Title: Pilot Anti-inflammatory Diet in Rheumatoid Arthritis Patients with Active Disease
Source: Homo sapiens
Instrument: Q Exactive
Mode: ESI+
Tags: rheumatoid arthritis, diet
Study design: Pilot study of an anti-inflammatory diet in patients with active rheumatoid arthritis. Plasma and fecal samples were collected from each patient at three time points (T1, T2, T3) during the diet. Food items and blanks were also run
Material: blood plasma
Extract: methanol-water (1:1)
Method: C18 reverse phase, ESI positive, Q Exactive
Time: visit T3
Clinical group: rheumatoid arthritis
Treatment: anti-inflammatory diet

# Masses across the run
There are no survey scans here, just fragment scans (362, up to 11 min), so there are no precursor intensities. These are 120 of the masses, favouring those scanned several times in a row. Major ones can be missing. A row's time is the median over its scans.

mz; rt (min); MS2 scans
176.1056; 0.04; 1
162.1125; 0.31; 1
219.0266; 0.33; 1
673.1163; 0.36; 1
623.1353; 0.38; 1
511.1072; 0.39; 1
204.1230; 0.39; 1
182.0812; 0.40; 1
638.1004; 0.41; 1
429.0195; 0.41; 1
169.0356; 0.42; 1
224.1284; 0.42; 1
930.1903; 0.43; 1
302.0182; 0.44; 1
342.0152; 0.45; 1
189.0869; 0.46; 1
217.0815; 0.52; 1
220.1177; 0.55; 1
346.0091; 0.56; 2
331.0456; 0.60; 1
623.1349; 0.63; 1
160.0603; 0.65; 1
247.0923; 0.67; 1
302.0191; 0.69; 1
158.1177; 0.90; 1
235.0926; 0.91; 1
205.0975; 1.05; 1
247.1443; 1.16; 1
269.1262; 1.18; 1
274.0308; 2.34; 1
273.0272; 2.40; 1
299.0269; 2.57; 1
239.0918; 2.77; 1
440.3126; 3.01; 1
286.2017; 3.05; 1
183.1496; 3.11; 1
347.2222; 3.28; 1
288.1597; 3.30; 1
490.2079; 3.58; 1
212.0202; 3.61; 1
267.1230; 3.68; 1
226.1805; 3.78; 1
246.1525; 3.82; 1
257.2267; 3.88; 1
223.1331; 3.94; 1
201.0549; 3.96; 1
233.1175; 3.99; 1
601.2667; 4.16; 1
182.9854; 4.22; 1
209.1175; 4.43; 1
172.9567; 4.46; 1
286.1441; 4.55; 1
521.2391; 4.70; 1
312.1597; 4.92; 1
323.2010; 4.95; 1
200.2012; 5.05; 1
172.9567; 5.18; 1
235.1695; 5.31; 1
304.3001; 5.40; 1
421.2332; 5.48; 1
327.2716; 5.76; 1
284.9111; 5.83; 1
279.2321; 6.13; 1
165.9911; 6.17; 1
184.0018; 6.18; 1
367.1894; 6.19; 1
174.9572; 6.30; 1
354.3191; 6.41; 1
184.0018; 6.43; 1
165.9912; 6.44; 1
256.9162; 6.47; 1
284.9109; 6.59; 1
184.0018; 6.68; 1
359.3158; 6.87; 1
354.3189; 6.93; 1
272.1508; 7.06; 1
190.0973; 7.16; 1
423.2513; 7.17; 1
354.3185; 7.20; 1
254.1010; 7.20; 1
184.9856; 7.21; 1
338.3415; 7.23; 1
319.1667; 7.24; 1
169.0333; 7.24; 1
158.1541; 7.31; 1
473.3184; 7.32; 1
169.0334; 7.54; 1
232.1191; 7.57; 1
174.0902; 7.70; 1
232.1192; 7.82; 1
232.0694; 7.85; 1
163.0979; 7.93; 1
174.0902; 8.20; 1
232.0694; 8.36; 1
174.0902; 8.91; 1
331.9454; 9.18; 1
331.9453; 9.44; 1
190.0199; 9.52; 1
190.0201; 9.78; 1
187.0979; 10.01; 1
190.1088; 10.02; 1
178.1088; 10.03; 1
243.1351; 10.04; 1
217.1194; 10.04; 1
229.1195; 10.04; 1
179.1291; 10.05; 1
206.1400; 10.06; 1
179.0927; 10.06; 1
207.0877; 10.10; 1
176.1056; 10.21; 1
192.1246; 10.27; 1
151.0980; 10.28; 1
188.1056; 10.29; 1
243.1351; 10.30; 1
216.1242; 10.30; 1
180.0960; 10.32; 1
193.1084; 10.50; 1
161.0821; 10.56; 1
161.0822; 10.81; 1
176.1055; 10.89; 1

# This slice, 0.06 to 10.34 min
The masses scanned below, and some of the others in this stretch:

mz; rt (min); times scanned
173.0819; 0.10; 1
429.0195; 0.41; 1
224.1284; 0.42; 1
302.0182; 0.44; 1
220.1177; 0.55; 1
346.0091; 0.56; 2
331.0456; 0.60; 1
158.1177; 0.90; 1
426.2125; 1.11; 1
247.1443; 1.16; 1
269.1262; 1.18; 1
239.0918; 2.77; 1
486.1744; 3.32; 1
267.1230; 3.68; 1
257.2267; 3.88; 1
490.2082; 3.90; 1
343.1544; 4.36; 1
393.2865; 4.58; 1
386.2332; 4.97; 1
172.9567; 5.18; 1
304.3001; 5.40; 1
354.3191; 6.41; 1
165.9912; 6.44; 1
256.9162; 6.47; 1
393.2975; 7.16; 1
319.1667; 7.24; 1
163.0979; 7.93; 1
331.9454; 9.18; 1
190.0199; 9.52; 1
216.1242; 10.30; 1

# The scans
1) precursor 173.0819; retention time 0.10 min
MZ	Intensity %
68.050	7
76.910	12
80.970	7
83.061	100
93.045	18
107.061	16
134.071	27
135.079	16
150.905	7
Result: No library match. Ranked ion formulas (unconfirmed): C9H9N4+ 0.78. Top candidate: [M+H]+ of C9H8N4. If C9H9N4+: peaks explained: 134.071 C7H8N3+, 107.061 C6H7N2+, 93.045 C5H5N2+, 68.050 C4H6N+.

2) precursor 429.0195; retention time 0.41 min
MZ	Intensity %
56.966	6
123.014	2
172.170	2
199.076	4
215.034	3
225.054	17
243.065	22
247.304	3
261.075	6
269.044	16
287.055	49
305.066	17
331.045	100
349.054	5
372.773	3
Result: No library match. Ranked ion formulas (unconfirmed): C10H15N4O11P2+ 0.23; C13H18ClN2O8S2+ 0.13.

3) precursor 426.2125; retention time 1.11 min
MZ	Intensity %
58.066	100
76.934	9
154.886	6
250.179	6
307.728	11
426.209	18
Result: [M+H]+ of C21H31NO8; a weak lead is O-Desmethyltramadol glucuronide, CN(C)CC1CCCCC1(O)c1cccc(OC2OC(C(=O)O)C(O)C(O)C2O)c1 or something close to it. Estimated probability 0.66.
Fragment ions:
- 58.066 = C3H8N+
- 426.209 = C21H32NO8+ precursor

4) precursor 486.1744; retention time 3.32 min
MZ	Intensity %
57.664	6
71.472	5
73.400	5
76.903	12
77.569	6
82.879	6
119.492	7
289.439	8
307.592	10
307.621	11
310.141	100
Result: C23H29NNaO9+; most likely C23H29NO9 as [M+Na]+. No structure assigned. Estimated probability 0.92. Likely class: Organooxygen compounds. This ion alone may not settle the call.
Fragment ions:
- 310.141 = C17H21NNaO3+

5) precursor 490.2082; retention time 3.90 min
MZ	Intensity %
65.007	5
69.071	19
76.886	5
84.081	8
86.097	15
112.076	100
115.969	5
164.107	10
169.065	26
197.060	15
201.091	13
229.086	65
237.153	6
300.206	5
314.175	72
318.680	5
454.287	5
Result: C25H32NO9+; most likely C25H31NO9 as [M+H]+. No structure assigned. Estimated probability 0.87.
Fragment ions:
- 69.071 = C5H9+
- 84.081 = C5H10N+
- 86.097 = C5H12N+
- 112.076 = C6H10NO+
- 164.107 = C10H14NO+
- 169.065 = C12H9O+
- 197.060 = C13H9O2+
- 201.091 = C13H13O2+
- 229.086 = C14H13O3+
- 314.175 = C19H24NO3+
Possible structures for C25H31NO9 [M+H]+ (probability):
- COc1cc(C=CC=CC=CC(=O)N2CCCCC2)ccc1OC1OC(C(=O)O)C(O)C(O)C1O (in silico), p=0.15
- other, p=0.85

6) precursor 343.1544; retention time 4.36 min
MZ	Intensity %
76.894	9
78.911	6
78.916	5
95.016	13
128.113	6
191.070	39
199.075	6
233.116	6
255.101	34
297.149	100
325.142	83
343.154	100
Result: C20H23O5+; most likely C20H22O5 as [M+H]+. No structure assigned. Estimated probability 0.77.
Fragment ions:
- 191.070 = C11H11O3+
- 199.075 = C13H11O2+
- 255.101 = C16H15O3+ loss of C4H8O2
- 297.149 = C19H21O3+ loss of CH2O2
- 343.154 = C20H23O5+ precursor
Possible structures for C20H22O5 [M+H]+ (probability):
- triptobenzene K, CC(C)c1cc(O)c2c(c1O)C(=O)CC1C3=C(CCC21C)C(=O)OC3, p=0.24
- CC12CC(c3ccoc3)OC(=O)C1CCC13COC(=O)C1=CCCC32, p=0.07
- CC(C)C1=C(O)C2=C(CC3=CCCC4(C)C(=O)OC(C2)C34)C(=O)C1=O, p=0.07
- other, p=0.62

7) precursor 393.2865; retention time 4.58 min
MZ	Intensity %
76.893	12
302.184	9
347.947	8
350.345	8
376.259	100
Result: Best ion formula, uncertain: C21H37N4O3+. Estimated probability 0.81.
Fragment ions:
- 376.259 = C21H34N3O3+ loss of NH3

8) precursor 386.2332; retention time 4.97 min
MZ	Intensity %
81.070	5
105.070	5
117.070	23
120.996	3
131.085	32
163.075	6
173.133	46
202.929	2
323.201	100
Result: [M+NH4]+ of C23H28O4; best candidate, uncertain: CC(C(=O)O)c1ccc(CCCCCc2ccc(C(C)C(=O)O)cc2)cc1. Estimated probability 0.53.
Fragment ions:
- 81.070 = C6H9+
- 105.070 = C8H9+
- 117.070 = C9H9+
- 131.085 = C10H11+
- 163.075 = C10H11O2+
- 173.133 = C13H17+
- 323.201 = C22H27O2+ loss of CH5NO2
Possible structures for C23H28O4 [M+NH4]+ (probability):
- CC(C(=O)O)c1ccc(CCCCCc2ccc(C(C)C(=O)O)cc2)cc1, p=0.53
- 2-[4-[7-[4-(carboxymethyl)phenyl]heptyl]phenyl]acetic acid, O=C(O)Cc1ccc(CCCCCCCc2ccc(CC(=O)O)cc2)cc1, p=0.09
- CC(C(=O)O)c1ccc(CC(C)(C)Cc2ccc(C(C)C(=O)O)cc2)cc1, p=0.05
- other, p=0.33

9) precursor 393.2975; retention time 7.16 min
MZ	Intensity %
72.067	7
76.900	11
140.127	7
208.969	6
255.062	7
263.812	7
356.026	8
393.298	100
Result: Best ion formula, uncertain: C22H42NaO4+. This ion alone may not settle the call.

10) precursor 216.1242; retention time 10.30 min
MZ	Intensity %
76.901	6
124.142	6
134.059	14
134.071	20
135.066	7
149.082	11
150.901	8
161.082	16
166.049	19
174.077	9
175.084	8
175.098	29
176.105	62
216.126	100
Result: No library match. Ranked ion formulas (unconfirmed): C11H14N5+ 0.67. Top candidate: [M+H]+ of C11H13N5. If C11H14N5+: assigned product ions: 175.098 C9H11N4+, 174.077 C8H8N5+, 161.082 C8H9N4+, 149.082 C7H9N4+, 135.066 C6H7N4+, 134.071 C7H8N3+. Neutral losses: C3H6 to 174.077.

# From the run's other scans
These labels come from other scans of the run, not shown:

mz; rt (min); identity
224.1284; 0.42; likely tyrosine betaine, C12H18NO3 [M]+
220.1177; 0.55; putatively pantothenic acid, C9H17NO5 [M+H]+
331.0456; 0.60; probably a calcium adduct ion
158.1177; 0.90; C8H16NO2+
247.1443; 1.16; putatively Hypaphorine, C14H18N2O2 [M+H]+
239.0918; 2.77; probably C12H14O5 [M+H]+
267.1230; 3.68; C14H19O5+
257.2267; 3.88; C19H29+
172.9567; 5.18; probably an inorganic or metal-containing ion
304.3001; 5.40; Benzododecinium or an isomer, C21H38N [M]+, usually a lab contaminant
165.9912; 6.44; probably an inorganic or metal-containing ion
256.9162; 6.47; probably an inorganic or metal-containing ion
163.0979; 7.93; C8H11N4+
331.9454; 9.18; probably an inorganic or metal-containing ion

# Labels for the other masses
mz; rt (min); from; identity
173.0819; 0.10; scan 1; unknown
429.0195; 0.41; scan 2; unknown
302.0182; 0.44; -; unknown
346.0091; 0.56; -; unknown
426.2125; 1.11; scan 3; tentatively O-Desmethyltramadol glucuronide or an isomer, C21H31NO8 [M+H]+
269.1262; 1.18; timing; probably [M+Na]+ of the molecule that gives 247.1443 (putatively Hypaphorine)
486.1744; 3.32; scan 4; probably C23H29NO9 [M+Na]+
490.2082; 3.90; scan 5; probably C25H31NO9 [M+H]+
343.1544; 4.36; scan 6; probably C20H22O5 [M+H]+
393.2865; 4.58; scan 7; tentatively C21H37N4O3+
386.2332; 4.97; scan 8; tentatively CC(C(=O)O)c1ccc(CCCCCc2ccc(C(C)C(=O)O)cc2)cc1, C23H28O4 [M+NH4]+
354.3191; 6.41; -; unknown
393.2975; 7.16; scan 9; tentatively C22H42NaO4+
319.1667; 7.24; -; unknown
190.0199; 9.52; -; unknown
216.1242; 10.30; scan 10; unknown

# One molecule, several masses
- At 1.16 min, 2 masses probably come from one molecule, putatively Hypaphorine (C14H18N2O2): 247.1443 [M+H]+ and 269.1262 [M+Na]+.